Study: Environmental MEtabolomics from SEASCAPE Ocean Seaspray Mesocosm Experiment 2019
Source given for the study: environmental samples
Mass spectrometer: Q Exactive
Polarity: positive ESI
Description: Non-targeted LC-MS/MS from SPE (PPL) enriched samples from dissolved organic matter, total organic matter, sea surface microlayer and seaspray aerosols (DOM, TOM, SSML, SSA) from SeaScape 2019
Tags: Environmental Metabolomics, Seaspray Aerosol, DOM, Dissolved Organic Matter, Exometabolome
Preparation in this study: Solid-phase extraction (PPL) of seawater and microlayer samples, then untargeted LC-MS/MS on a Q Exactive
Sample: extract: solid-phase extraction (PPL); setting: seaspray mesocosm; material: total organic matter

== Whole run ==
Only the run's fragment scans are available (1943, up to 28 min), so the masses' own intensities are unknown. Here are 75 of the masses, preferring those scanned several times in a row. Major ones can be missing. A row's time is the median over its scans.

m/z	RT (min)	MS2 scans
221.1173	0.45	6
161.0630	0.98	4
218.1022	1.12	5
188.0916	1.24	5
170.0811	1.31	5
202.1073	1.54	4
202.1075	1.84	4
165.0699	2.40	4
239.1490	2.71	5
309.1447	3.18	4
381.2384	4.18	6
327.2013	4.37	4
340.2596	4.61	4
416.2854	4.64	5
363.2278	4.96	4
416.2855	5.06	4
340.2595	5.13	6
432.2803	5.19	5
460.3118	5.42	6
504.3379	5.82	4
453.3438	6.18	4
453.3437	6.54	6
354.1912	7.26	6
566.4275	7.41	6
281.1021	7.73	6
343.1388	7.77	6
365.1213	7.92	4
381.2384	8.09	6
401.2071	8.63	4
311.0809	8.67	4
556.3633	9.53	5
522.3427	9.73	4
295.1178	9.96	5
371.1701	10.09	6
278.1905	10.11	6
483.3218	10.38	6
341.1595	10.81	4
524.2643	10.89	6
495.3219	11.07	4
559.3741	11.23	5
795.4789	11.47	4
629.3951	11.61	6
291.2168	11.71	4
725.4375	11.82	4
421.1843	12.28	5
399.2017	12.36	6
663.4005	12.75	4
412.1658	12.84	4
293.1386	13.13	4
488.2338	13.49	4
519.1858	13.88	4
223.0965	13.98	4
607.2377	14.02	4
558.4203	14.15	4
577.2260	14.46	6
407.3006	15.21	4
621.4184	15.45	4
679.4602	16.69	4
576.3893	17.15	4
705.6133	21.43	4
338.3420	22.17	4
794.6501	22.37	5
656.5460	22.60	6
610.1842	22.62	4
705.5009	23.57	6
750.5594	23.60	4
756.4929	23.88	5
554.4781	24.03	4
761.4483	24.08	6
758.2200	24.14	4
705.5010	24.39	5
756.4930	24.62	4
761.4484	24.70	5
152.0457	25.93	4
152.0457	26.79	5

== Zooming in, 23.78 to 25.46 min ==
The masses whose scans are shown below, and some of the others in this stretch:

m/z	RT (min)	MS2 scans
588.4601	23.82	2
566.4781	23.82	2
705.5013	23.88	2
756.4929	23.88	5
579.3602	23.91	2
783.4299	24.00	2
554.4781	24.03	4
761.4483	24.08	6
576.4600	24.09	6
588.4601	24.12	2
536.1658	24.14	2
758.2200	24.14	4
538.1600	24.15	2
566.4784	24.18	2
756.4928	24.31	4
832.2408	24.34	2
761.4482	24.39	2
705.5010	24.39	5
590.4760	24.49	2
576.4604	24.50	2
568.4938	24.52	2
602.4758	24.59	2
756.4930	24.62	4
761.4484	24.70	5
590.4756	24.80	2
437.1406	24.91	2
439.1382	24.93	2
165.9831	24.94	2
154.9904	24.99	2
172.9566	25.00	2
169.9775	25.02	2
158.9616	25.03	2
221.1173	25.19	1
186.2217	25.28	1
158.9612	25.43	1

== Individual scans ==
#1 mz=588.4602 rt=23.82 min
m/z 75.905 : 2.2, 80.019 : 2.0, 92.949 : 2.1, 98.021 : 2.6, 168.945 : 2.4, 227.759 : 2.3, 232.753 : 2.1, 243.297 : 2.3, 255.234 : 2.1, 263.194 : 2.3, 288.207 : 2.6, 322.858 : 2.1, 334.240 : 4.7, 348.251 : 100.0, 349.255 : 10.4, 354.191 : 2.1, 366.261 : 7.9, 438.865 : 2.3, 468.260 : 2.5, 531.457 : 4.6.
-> Tentatively CCCCCC=CCCCCCCCC(=O)OC(CCCCCCCC)CCCCCCCC(=O)NCC(=O)O or a related isomer (C34H63NO5, [M+Na]+). This ion alone may not settle the call. Confidence 0.51.
Annotated peaks: 366.261 = C19H37NNaO4+; 348.251 = C19H35NNaO3+

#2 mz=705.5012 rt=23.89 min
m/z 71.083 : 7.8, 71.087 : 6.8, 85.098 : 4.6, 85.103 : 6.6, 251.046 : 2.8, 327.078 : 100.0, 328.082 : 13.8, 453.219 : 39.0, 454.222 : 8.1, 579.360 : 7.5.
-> Best ion formula, uncertain: C45H70O4P+. Confidence 0.67.
Chance of each structure for C45H69O4P [M+H]+: tris(2-nonylphenyl) phosphate, CCCCCCCCCc1ccccc1OP(=O)(Oc1ccccc1CCCCCCCCC)Oc1ccccc1CCCCCCCCC 0.09; tris[2-(7-methyloctyl)phenyl] phosphate, CC(C)CCCCCCc1ccccc1OP(=O)(Oc1ccccc1CCCCCCC(C)C)Oc1ccccc1CCCCCCC(C)C 0.07; tris(4-nonylphenyl) phosphate, CCCCCCCCCc1ccc(OP(=O)(Oc2ccc(CCCCCCCCC)cc2)Oc2ccc(CCCCCCCCC)cc2)cc1 0.07; CCCCCCC(C)(C)c1ccc(OP(=O)(Oc2ccc(C(C)(C)CCCCCC)cc2)Oc2ccc(C(C)(C)CCCCCC)cc2)cc1 (in silico) 0.04; something else 0.73
Annotated peaks: 579.360 = C36H52O4P+; 453.219 = C27H34O4P+; 327.078 = C18H16O4P+

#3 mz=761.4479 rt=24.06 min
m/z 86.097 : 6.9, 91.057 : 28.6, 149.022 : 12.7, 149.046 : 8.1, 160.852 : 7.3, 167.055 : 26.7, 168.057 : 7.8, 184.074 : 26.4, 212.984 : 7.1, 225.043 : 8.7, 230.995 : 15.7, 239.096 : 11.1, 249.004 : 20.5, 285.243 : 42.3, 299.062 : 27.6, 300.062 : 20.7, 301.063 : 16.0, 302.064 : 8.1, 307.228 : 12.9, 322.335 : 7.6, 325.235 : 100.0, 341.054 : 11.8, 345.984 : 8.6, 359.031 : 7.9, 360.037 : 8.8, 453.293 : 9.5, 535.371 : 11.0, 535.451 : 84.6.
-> Likely formula C37H70O12S ([M+Na]+, ion C37H70NaO12S+). Confidence 0.87. Class: Glycerolipids. This scan alone may not settle the call.
Annotated peaks: 535.451 = C32H64NaO2S+; 341.054 = C11H17O10S+; 325.235 = C17H34NaO4+; 285.243 = C17H33O3+; 249.004 = C6H10NaO7S+; 225.043 = C7H13O6S+; 212.984 = C6H6NaO5S+; 167.055 = C5H11O6+; 91.057 = C4H11S+

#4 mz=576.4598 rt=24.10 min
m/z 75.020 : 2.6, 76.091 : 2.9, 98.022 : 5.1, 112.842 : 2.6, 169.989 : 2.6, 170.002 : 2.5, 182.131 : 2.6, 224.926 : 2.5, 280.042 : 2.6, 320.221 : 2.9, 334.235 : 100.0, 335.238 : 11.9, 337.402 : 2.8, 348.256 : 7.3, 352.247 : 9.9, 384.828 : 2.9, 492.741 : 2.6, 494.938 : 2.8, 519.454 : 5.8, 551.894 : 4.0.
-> [M+Na]+ of C33H63NO5; probably NAGly 15:0/16:0, CCCCCCCCCCCCCCC(=O)OC(CCCCCCCC)CCCCCCC(=O)NCC(=O)O or a near isomer. This scan alone may not settle the call. Confidence 0.81.
Chance of each structure for C33H63NO5 [M+Na]+: NAGly 15:0/16:0, CCCCCCCCCCCCCCC(=O)OC(CCCCCCCC)CCCCCCC(=O)NCC(=O)O 0.45; Topostin B-553, CCCCCCCCCCCCCC(CC(=O)NCC(=O)O)OC(=O)CCCCCCCCCCCC(C)C 0.16; CC(C)CCCCCCCCCCCC(=O)OC(CCCCCCCCCCC(C)C)CC(=O)NCC(=O)O 0.10; CC(C)CCCCCCCCCCCC(CC(=O)NCC(=O)O)OC(=O)CCCCCCCCCCC(C)C 0.03; something else 0.26
Annotated peaks: 352.247 = C20H34NO4+; 334.235 = C18H33NNaO3+; 98.022 = C2H5NNaO2+

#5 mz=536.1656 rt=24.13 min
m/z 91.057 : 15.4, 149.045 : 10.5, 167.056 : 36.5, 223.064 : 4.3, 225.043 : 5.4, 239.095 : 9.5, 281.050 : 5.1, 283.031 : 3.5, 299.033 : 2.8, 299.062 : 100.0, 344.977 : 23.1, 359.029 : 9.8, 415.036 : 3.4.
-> Likely siloxane background ion. Confidence 0.95.

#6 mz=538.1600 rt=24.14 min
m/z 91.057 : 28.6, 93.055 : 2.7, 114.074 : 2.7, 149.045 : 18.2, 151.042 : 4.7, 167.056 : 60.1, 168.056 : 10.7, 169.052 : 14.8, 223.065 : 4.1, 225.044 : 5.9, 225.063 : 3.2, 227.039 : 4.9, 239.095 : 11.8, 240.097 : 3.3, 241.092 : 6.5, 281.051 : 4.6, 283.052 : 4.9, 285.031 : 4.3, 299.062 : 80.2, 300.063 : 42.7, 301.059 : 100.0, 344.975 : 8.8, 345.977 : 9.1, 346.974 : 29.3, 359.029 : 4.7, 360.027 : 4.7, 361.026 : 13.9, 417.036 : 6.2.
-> Small ions: 168.056 C10H6N3+, 149.045 C5H9O5+.

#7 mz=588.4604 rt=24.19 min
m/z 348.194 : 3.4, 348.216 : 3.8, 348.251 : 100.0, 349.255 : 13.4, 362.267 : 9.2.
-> Likely formula C34H63NO5 ([M+Na]+, ion C34H63NNaO5+). Confidence 0.98.
Annotated peaks: 362.267 = C20H37NNaO3+; 348.251 = C19H35NNaO3+

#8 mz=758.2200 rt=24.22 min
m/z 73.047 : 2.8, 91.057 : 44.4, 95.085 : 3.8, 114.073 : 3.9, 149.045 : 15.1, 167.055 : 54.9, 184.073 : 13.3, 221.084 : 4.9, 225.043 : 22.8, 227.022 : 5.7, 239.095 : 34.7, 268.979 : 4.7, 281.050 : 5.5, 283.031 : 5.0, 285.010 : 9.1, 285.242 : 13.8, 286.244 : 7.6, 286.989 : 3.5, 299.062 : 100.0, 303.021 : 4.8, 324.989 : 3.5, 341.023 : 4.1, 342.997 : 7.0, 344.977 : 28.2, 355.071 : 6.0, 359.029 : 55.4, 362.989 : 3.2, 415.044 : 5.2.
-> Likely siloxane background ion. Confidence 0.95.

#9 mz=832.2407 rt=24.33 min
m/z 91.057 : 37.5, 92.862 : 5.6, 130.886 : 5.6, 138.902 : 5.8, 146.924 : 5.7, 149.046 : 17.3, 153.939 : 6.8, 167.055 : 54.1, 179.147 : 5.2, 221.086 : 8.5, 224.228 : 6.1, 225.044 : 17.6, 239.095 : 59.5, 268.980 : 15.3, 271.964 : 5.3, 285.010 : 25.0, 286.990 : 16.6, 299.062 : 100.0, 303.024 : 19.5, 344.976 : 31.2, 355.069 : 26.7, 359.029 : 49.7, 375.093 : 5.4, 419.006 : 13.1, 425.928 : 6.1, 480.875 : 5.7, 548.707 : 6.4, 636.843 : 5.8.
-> Likely siloxane background ion. Confidence 0.95.

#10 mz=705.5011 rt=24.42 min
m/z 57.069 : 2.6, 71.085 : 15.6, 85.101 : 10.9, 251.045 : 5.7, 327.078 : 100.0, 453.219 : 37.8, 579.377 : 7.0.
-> Best ion formula, uncertain: C45H70O4P+. Confidence 0.67. Class: Organic phosphoric acids and derivatives.
Chance of each structure for C45H69O4P [M+H]+: tris(2-nonylphenyl) phosphate, CCCCCCCCCc1ccccc1OP(=O)(Oc1ccccc1CCCCCCCCC)Oc1ccccc1CCCCCCCCC 0.09; tris[2-(7-methyloctyl)phenyl] phosphate, CC(C)CCCCCCc1ccccc1OP(=O)(Oc1ccccc1CCCCCCC(C)C)Oc1ccccc1CCCCCCC(C)C 0.07; tris(4-nonylphenyl) phosphate, CCCCCCCCCc1ccc(OP(=O)(Oc2ccc(CCCCCCCCC)cc2)Oc2ccc(CCCCCCCCC)cc2)cc1 0.07; CCCCCCC(C)(C)c1ccc(OP(=O)(Oc2ccc(C(C)(C)CCCCCC)cc2)Oc2ccc(C(C)(C)CCCCCC)cc2)cc1 (in silico) 0.04; something else 0.73
Annotated peaks: 453.219 = C27H34O4P+; 327.078 = C18H16O4P+; 85.101 = C6H13+; 71.085 = C5H11+

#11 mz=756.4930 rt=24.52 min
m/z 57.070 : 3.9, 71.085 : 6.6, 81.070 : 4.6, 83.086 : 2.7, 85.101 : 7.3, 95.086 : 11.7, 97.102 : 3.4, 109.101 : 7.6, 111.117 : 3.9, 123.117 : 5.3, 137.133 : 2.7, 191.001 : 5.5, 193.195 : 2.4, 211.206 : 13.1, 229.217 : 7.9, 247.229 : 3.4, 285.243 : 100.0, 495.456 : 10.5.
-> Probably SQDG 28:0, C37H70O12S, as [M+NH4]+. Confidence 0.76.
Annotated peaks: 495.456 = C35H59O+; 285.243 = C17H33O3+; 229.217 = C14H29O2+; 211.206 = C14H27O+; 191.001 = C6H7O5S+; 123.117 = C9H15+; 109.101 = C8H13+; 95.086 = C7H11+; 85.101 = C6H13+; 81.070 = C6H9+; 71.085 = C5H11+

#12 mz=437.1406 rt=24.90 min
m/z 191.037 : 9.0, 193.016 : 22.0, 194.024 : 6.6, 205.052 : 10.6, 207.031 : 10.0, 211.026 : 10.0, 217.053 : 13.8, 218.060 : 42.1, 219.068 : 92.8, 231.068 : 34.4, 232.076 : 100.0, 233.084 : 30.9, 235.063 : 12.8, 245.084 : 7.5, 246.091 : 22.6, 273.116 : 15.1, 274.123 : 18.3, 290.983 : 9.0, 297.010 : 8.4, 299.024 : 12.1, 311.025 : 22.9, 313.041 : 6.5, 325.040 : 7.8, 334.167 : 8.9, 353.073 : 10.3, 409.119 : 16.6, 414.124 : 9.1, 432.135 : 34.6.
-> Ranked ion formulas (unconfirmed): C20H26ClN4O3S+, score 0.09.

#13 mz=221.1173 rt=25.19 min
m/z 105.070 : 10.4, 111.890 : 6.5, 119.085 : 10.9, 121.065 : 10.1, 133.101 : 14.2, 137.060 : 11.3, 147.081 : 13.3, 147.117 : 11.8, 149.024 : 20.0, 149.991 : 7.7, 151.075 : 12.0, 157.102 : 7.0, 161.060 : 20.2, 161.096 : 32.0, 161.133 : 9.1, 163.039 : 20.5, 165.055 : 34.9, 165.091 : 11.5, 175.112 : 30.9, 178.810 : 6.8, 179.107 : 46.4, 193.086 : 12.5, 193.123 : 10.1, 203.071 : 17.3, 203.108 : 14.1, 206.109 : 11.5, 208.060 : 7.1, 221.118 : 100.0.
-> Ion formula C13H17O3+; adduct and structure open. This scan alone may not settle the call. Confidence 0.95.
Annotated peaks: 221.118 = precursor; 203.108 = C13H15O2+ loss of H2O; 193.123 = C12H17O2+ loss of CO; 193.086 = C11H13O3+ loss of C2H4; 179.107 = C11H15O2+ loss of C2H2O; 175.112 = C12H15O+ loss of CH2O2; 165.091 = C10H13O2+ loss of C3H4O; 165.055 = C9H9O3+ loss of C4H8; 163.039 = C9H7O3+ loss of C4H10; 161.096 = C11H13O+ loss of C2H4O2; 161.060 = C10H9O2+ loss of C3H8O; 151.075 = C9H11O2+ loss of C4H6O; 149.024 = C8H5O3+ loss of C5H12; 147.117 = C11H15+ loss of C2H2O3; 147.081 = C10H11O+ loss of C3H6O2; 137.060 = C8H9O2+ loss of C5H8O; 133.101 = C10H13+ loss of C3H4O3; 121.065 = C8H9O+; 119.085 = C9H11+; 105.070 = C8H9+

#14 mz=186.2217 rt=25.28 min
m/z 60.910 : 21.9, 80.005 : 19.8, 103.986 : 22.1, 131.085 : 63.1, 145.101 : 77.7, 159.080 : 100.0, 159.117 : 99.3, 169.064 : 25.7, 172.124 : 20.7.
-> Best ion formula, uncertain: C12H28N+. Much of the strong signal is not assigned to this ion.

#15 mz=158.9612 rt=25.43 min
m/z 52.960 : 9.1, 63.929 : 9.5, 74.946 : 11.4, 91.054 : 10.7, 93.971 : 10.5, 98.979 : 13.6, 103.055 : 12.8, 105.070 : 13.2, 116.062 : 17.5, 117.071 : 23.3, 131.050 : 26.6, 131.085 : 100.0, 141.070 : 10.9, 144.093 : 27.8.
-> Reads as iron adduct ion (FeC3H5NO3+). This scan alone may not settle the call. Confidence 0.94.

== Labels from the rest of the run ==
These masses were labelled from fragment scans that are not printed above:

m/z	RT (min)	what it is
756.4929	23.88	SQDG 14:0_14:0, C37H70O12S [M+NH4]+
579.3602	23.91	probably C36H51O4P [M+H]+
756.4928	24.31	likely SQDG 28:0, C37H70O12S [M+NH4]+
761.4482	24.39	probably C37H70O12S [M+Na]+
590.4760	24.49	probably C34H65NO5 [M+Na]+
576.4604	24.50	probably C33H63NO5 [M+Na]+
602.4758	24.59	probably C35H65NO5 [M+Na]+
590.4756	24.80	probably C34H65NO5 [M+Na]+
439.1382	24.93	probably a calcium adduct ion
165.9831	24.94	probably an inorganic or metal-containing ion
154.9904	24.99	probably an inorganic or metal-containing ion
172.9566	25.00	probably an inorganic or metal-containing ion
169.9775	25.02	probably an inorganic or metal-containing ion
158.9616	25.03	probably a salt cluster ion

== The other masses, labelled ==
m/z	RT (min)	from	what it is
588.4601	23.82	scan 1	tentatively CCCCCC=CCCCCCCCC(=O)OC(CCCCCCCC)CCCCCCCC(=O)NCC(=O)O or an isomer, C34H63NO5 [M+Na]+
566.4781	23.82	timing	probably [M+H]+ of the molecule that gives 588.4601 (C34H63NO5)
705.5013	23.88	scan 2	tentatively C45H70O4P+
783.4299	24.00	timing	probably [M+2Na-H]+ of the molecule that gives 761.4483 (C37H70O12S)
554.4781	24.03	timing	probably [M+H]+ of the molecule that gives 576.4600 (likely NAGly 15:0/16:0 or an isomer)
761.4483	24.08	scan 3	probably C37H70O12S [M+Na]+
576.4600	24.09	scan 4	likely NAGly 15:0/16:0 or an isomer, C33H63NO5 [M+Na]+
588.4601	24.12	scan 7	probably C34H63NO5 [M+Na]+
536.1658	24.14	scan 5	probably a siloxane background ion
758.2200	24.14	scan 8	probably a siloxane background ion
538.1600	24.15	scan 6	not assigned
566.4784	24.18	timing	probably [M+H]+ of the molecule that gives 588.4601 (C34H63NO5)
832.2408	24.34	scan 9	probably a siloxane background ion
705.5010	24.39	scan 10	tentatively C45H70O4P+
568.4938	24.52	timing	probably [M+H]+ of the molecule that gives 590.4760 (C34H65NO5)
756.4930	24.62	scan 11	likely SQDG 28:0, C37H70O12S [M+NH4]+
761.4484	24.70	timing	probably [M+Na]+ of the molecule that gives 756.4930 (likely SQDG 28:0)
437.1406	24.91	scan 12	not assigned
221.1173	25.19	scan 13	probably C13H17O3+
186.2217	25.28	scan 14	tentatively C12H28N+ (the spectrum may be mixed)
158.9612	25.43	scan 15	probably an iron adduct ion

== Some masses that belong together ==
- At 23.82 min, 2 masses probably come from one molecule, tentatively CCCCCC=CCCCCCCCC(=O)OC(CCCCCCCC)CCCCCCCC(=O)NCC(=O)O or an isomer (C34H63NO5): 588.4601 [M+Na]+ and 566.4781 [M+H]+.
- At 24.08 min, 2 masses probably come from one molecule, C37H70O12S: 761.4483 [M+Na]+ and 783.4299 [M+2Na-H]+.
- At 24.09 min, 2 masses probably come from one molecule, likely NAGly 15:0/16:0 or an isomer (C33H63NO5): 576.4600 [M+Na]+ and 554.4781 [M+H]+.
- At 24.12 min, 2 masses probably come from one molecule, C34H63NO5: 588.4601 [M+Na]+ and 566.4784 [M+H]+.
- At 24.49 min, 2 masses probably come from one molecule, C34H65NO5: 590.4760 [M+Na]+ and 568.4938 [M+H]+.
- At 24.62 min, 2 masses probably come from one molecule, likely SQDG 28:0 (C37H70O12S): 756.4930 [M+NH4]+ and 761.4484 [M+Na]+.